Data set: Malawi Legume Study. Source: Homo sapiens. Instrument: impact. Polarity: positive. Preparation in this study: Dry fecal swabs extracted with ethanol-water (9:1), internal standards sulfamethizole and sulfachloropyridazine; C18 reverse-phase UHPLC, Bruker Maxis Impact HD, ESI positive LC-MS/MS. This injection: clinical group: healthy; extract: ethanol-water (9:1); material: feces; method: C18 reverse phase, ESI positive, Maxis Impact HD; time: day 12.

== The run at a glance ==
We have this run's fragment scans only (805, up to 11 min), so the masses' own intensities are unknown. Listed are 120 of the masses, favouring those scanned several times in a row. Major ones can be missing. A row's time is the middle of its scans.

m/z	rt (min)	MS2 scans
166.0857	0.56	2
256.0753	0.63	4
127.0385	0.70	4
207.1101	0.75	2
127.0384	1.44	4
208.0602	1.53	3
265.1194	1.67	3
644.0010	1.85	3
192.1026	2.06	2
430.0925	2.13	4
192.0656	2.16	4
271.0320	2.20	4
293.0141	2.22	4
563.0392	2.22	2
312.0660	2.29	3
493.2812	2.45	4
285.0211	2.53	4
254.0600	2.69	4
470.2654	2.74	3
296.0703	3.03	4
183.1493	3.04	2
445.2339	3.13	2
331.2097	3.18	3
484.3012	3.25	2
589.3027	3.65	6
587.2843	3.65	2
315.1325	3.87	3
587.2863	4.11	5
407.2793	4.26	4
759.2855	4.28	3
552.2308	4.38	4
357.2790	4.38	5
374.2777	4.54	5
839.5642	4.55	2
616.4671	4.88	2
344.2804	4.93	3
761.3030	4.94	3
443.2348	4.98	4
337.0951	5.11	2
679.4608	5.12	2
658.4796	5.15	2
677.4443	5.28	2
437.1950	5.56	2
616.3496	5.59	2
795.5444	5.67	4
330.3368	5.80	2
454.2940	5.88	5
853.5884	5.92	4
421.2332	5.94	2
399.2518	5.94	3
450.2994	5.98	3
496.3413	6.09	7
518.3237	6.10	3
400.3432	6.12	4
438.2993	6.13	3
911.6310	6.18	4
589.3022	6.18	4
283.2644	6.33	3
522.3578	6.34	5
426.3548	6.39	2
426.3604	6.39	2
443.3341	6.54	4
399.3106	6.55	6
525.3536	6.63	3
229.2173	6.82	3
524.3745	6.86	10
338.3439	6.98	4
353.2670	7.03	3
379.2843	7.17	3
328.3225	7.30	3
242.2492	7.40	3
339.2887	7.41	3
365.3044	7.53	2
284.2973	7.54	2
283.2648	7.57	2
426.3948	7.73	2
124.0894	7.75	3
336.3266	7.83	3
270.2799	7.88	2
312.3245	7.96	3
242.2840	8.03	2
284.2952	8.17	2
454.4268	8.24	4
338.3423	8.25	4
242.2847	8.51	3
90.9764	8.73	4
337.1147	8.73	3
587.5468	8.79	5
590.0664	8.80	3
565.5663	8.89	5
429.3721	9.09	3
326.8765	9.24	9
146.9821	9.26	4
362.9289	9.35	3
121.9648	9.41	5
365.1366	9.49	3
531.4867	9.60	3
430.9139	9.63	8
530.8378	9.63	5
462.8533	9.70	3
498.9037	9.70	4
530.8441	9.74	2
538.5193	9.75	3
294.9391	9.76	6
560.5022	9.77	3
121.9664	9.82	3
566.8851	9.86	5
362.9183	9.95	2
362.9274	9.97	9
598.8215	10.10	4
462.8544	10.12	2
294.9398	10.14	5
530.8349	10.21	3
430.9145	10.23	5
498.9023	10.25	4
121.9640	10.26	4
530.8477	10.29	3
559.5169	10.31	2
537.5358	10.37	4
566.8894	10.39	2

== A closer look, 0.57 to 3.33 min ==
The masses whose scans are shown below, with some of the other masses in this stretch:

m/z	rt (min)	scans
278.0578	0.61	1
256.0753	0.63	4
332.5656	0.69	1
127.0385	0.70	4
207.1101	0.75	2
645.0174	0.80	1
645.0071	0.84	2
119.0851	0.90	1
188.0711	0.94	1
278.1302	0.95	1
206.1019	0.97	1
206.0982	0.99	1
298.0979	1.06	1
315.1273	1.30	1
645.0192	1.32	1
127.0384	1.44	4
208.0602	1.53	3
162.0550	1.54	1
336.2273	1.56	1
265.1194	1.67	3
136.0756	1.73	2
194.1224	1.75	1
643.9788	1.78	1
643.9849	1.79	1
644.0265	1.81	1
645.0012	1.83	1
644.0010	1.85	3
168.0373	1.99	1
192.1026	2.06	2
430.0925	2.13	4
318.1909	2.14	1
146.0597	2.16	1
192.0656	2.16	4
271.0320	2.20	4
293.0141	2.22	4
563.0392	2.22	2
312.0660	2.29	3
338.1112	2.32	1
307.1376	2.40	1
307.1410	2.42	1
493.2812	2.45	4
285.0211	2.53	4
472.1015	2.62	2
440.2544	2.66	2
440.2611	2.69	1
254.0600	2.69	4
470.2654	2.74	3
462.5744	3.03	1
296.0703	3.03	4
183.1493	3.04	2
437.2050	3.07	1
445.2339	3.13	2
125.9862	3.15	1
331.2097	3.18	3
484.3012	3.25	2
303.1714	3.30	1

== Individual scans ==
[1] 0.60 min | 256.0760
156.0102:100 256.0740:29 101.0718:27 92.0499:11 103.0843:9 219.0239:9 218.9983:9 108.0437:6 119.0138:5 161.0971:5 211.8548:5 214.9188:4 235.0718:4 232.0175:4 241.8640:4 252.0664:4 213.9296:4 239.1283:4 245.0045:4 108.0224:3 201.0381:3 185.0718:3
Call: Low-mass fragments fit 101.0718 C4H9N2O+, 92.0499 C6H6N+.

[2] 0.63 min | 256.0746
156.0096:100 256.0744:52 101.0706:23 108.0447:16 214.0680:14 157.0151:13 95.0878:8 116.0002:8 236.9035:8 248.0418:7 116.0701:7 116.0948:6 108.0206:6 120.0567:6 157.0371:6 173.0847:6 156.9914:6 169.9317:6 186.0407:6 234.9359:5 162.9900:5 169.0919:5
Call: Ion formula probably C10H14N3O3S+. A better scan would help confirm this. Much of the strong signal is not assigned to this ion.

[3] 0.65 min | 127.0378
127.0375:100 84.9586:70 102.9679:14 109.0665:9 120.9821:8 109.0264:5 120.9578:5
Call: Likely inorganic or metal-containing ion. Estimated probability 0.80.

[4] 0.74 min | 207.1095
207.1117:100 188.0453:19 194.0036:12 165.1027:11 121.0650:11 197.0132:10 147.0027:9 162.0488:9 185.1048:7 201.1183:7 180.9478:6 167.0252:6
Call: Ion formula probably C9H16N2NaO2+. Another ion of the same compound would help confirm this.

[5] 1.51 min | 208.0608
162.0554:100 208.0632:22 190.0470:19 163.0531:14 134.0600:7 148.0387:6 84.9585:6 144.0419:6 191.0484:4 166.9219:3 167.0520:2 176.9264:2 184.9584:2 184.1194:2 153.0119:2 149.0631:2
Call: Mass differences fit CH2O2 to 162.0554. C10H10NO4+; most likely C10H9NO4 as [M+H]+. No structure assigned. A better scan would help confirm this. Estimated probability 0.92.

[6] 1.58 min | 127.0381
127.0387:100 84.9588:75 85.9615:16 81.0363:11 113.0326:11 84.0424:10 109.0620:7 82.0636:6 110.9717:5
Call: Ion formula probably C6H7O3+. A better scan would help confirm this. Much of the strong signal is not assigned to this ion.

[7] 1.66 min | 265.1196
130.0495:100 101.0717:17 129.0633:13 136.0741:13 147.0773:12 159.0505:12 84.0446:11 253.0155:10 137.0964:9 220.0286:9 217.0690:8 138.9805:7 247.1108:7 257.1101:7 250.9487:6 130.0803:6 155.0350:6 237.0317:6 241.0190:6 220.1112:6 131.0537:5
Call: Tentatively Phenylacetylglutamine, NC(=O)CCC(NC(=O)Cc1ccccc1)C(=O)O or a related isomer (C13H16N2O4, [M+H]+). Estimated probability 0.57. Likely class: Carboxylic acids and derivatives.
Candidates for C13H16N2O4 [M+H]+, with the chance of each: Phenylacetylglutamine, NC(=O)CCC(NC(=O)Cc1ccccc1)C(=O)O: 0.33; other: 0.67

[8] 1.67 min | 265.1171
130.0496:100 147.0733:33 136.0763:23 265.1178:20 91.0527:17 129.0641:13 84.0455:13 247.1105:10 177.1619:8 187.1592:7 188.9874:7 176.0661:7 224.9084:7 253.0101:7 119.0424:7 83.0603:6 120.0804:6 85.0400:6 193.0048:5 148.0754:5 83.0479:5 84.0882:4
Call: Tentatively Phenylacetylglutamine, NC(=O)CCC(NC(=O)Cc1ccccc1)C(=O)O or a related isomer (C13H16N2O4, [M+H]+). Estimated probability 0.51. Likely class: Carboxylic acids and derivatives. A better scan would help confirm this.
Candidates for C13H16N2O4 [M+H]+, with the chance of each: Phenylacetylglutamine, NC(=O)CCC(NC(=O)Cc1ccccc1)C(=O)O: 0.27; 5-(4-acetylanilino)-2-amino-5-oxopentanoic acid, CC(=O)c1ccc(NC(=O)CCC(N)C(=O)O)cc1: 0.04; other: 0.69

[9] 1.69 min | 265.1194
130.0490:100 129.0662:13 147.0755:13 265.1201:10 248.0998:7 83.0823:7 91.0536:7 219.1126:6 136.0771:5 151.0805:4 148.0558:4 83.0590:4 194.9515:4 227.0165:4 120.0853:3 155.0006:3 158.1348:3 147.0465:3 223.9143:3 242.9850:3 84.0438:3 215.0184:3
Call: [M+H]+ of C13H16N2O4; best candidate, uncertain: Phenylacetylglutamine, NC(=O)CCC(NC(=O)Cc1ccccc1)C(=O)O. A better scan would help confirm this. Estimated probability 0.50.
Candidates for C13H16N2O4 [M+H]+, with the chance of each: Phenylacetylglutamine, NC(=O)CCC(NC(=O)Cc1ccccc1)C(=O)O: 0.50; other: 0.50

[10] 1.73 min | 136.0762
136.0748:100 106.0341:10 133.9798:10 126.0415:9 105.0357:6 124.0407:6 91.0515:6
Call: Ion formula probably C8H10NO+. A better scan would help confirm this.

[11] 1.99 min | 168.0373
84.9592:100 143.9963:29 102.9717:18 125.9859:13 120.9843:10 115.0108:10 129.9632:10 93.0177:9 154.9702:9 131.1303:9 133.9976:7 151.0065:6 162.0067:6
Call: Likely inorganic or metal-containing ion. Estimated probability 0.80.

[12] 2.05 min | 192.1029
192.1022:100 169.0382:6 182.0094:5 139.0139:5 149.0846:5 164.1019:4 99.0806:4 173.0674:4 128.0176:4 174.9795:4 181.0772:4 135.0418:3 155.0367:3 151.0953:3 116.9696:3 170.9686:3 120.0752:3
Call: Ion formula probably C11H14NO2+. A better scan would help confirm this.

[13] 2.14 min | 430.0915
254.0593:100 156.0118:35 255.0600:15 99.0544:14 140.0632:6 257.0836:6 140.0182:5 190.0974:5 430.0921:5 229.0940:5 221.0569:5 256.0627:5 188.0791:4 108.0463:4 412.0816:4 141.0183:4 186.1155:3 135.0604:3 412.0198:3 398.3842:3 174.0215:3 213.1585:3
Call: Mass differences fit C6H8O6 to 254.0593. [M+H]+ of C16H19N3O9S; best candidate, uncertain: Cc1cc(N(C2OC(C(=O)O)C(O)C(O)C2O)S(=O)(=O)c2ccc(N)cc2)no1. A better scan would help confirm this. Estimated probability 0.67.
Candidates for C16H19N3O9S [M+H]+, with the chance of each: Cc1cc(N(C2OC(C(=O)O)C(O)C(O)C2O)S(=O)(=O)c2ccc(N)cc2)no1: 0.67; Cc1cc(N(C(=O)C2OC(O)C(O)C(O)C2O)S(=O)(=O)c2ccc(N)cc2)no1: 0.03; other: 0.30

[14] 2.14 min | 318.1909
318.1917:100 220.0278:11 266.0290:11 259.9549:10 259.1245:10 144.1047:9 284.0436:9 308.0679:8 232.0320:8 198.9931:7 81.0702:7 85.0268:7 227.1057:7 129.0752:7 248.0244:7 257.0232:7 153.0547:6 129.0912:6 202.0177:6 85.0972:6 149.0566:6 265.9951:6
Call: Composition C15H28NO6+; not identified further. A better scan would help confirm this.

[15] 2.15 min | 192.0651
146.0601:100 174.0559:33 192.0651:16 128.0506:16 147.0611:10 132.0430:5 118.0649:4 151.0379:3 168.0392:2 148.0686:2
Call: Mass differences fit CH2O2 to 146.0601. Fragment formulas: 174.0559 C10H8NO2+, 146.0601 C9H8NO+, 128.0506 C9H6N+, 118.0649 C8H8N+. Likely (2-oxo-2,3-dihydro-1H-indol-3-yl)acetic acid, O=C(O)CC1C(O)=Nc2ccccc21 (C10H9NO3, [M+H]+). Estimated probability 0.78.
Candidates for C10H9NO3 [M+H]+, with the chance of each: (2-oxo-2,3-dihydro-1H-indol-3-yl)acetic acid, O=C(O)CC1C(O)=Nc2ccccc21: 0.78; 4-hydroxy-1,2-dihydroquinoline-2-carboxylic acid, O=C(O)C1C=C(O)c2ccccc2N1: 0.03; other: 0.19

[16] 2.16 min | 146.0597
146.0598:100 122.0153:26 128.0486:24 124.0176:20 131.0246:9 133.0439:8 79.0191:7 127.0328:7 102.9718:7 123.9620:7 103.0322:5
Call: Mass differences fit H2O to 128.0486. Ion formula probably C9H8NO+. May be an in-source fragment.

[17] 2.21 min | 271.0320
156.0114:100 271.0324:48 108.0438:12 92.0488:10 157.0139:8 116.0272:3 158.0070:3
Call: Assigned ions: 156.0114 C6H6NO2S+, 116.0272 C3H6N3S+, 108.0438 C6H6NO+, 92.0488 C6H6N+. C9H10N4O2S2, seen as [M+H]+. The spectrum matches sulfamethizole, Cc1nnc(NS(=O)(=O)c2ccc(N)cc2)s1 (MSI level 2).

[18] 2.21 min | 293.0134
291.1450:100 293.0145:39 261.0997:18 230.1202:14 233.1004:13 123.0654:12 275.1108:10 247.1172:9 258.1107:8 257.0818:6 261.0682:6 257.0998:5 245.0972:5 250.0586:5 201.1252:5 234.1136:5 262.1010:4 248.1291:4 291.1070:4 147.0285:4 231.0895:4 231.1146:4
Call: Comes out with scan 17, and together they fit one molecule, C9H10N4O2S2, as [M+H]+ there and [M+Na]+ here. The ion is then C9H10N4NaO2S2+.

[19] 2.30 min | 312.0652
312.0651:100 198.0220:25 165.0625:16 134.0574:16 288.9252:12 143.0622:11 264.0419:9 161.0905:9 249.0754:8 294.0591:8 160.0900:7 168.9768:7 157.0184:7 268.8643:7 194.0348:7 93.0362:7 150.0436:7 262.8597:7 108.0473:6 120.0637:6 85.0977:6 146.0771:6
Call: Ion formula probably C12H14N3O5S+. A better scan would help confirm this.

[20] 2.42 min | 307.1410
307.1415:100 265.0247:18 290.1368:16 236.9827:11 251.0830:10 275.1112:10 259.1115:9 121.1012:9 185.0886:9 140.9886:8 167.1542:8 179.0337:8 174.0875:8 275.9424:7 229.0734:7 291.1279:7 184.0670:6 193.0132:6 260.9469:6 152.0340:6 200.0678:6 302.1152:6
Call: Low-mass fragments fit 167.1542 C10H19N2+, 121.1012 C9H13+.

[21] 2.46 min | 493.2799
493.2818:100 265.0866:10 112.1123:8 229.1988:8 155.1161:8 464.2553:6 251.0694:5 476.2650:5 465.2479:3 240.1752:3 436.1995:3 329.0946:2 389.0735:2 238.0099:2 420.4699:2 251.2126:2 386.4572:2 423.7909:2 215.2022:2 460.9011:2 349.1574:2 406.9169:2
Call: Mass differences fit C2H4 to 465.2479. Composition C28H37N4O4+; not identified further. A better scan would help confirm this.

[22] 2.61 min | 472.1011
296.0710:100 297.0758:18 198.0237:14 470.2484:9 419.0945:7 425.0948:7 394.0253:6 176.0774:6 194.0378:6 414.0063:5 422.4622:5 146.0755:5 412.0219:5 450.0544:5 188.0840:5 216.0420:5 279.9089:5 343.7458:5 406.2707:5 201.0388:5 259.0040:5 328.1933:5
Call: Mass differences fit C6H8O6 to 296.0710. C18H22N3O10S+; most likely C18H21N3O10S as [M+H]+. No structure assigned. A better scan would help confirm this. Estimated probability 0.82.
Candidates for C18H21N3O10S [M+H]+, with the chance of each: CC(=O)Nc1ccc(S(=O)(=O)N(c2cc(C)on2)C2OC(C(=O)O)C(O)C(O)C2O)cc1 (in silico): 0.15; CC(=O)Nc1ccc(S(=O)(=O)Nc2cc(CC3OC(C(=O)O)C(O)C(O)C3O)on2)cc1 (in silico): 0.03; other: 0.82

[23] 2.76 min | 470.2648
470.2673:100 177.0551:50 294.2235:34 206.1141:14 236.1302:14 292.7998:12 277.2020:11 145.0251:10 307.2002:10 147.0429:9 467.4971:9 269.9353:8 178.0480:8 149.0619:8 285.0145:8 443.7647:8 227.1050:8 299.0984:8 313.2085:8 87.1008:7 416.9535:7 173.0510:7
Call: C26H36N3O5+; most likely C26H35N3O5 as [M+H]+. No structure assigned. A better scan would help confirm this. Estimated probability 0.89.

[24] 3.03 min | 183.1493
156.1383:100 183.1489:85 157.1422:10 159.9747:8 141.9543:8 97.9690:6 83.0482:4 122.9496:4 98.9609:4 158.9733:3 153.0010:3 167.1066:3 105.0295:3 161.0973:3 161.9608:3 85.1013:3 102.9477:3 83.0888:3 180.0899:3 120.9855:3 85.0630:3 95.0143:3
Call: Mass differences fit HCN to 156.1383. Fragment formulas: 156.1383 C9H18NO+, 83.0482 C5H7O+. C10H19N2O+; most likely C10H18N2O as [M+H]+. No structure assigned. Estimated probability 0.76.

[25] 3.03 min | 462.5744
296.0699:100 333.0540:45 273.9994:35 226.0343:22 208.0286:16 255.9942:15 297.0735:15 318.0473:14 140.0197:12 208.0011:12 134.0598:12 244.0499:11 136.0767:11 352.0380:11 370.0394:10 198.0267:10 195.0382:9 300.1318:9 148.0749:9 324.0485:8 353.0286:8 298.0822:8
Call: Low-mass fragments fit 136.0767 C8H10NO+.

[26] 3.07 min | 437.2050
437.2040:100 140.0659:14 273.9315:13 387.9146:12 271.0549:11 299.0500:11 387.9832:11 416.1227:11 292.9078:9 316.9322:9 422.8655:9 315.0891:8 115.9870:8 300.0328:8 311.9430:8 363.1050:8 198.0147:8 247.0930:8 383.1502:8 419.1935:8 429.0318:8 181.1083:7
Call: Mass differences fit H2O to 419.1935. Ion formula probably C23H30N2NaO5+. A better scan would help confirm this.

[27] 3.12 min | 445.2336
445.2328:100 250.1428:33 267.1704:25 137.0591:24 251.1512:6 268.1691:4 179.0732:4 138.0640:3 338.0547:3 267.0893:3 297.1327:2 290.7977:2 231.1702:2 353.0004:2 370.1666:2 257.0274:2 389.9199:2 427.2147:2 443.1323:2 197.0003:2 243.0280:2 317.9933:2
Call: Assigned product ions: 267.1704 C14H23N2O3+, 250.1428 C14H20NO3+, 137.0591 C8H9O2+. C24H33N2O6+; most likely C24H32N2O6 as [M+H]+. No structure assigned. Estimated probability 0.74.
Candidates for C24H32N2O6 [M+H]+, with the chance of each: JBIR-94, COc1cc(CCC(=O)NCCCCNC(=O)CCc2ccc(O)c(OC)c2)ccc1O: 0.39; other: 0.61

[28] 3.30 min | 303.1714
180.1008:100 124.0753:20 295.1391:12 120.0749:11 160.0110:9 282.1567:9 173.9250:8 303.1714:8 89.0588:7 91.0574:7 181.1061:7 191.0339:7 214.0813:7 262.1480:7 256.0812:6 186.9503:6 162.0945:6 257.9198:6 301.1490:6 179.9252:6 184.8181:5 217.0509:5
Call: Ion formula probably C17H23N2O3+. Estimated probability 0.55.

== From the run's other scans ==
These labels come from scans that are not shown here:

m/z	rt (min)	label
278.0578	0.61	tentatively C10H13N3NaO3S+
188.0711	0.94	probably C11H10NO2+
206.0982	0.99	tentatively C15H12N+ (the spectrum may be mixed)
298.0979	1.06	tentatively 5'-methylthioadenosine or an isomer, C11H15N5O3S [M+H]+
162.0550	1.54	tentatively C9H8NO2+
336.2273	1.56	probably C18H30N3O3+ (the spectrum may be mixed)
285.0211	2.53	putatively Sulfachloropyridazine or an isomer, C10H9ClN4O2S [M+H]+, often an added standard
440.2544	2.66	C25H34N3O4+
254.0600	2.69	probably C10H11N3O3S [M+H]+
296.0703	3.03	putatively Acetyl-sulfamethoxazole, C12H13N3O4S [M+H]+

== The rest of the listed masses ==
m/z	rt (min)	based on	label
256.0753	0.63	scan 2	tentatively C10H14N3O3S+ (the spectrum may be mixed)
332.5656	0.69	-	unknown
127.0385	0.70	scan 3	probably an inorganic or metal-containing ion
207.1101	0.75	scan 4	tentatively C9H16N2NaO2+
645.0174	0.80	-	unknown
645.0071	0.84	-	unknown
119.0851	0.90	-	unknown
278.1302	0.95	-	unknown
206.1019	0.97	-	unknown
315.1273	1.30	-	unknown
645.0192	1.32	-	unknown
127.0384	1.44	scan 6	tentatively C6H7O3+ (the spectrum may be mixed)
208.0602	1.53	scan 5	probably C10H9NO4 [M+H]+
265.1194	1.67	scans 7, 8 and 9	tentatively Phenylacetylglutamine or an isomer, C13H16N2O4 [M+H]+
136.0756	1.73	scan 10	tentatively C8H10NO+
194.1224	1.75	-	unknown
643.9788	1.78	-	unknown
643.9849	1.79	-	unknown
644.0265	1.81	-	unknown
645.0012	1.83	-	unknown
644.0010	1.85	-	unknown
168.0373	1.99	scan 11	probably an inorganic or metal-containing ion
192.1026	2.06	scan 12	tentatively C11H14NO2+
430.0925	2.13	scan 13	tentatively Cc1cc(N(C2OC(C(=O)O)C(O)C(O)C2O)S(=O)(=O)c2ccc(N)cc2)no1, C16H19N3O9S [M+H]+
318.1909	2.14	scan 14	probably C15H28NO6+
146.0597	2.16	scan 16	tentatively C9H8NO+
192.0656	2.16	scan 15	likely (2-oxo-2,3-dihydro-1H-indol-3-yl)acetic acid, C10H9NO3 [M+H]+
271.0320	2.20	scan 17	putatively sulfamethizole, C9H10N4O2S2 [M+H]+, often an added standard
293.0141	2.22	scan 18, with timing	probably [M+Na]+ of the molecule that gives 271.0320 (putatively sulfamethizole), often an added standard
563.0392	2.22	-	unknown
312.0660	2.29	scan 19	tentatively C12H14N3O5S+
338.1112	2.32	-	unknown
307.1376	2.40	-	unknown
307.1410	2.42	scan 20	unknown
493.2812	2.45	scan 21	probably C28H37N4O4+
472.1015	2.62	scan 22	probably C18H21N3O10S [M+H]+
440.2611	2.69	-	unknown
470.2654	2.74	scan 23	probably C26H35N3O5 [M+H]+
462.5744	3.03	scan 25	unknown
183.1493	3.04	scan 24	probably C10H18N2O [M+H]+
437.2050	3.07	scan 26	tentatively C23H30N2NaO5+
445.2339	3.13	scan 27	probably C24H32N2O6 [M+H]+
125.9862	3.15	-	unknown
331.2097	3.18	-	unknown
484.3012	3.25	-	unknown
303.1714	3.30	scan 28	tentatively C17H23N2O3+

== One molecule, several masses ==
- At 2.20 min, 2 masses probably come from one molecule, putatively sulfamethizole (C9H10N4O2S2), often an added standard: 271.0320 [M+H]+ and 293.0141 [M+Na]+.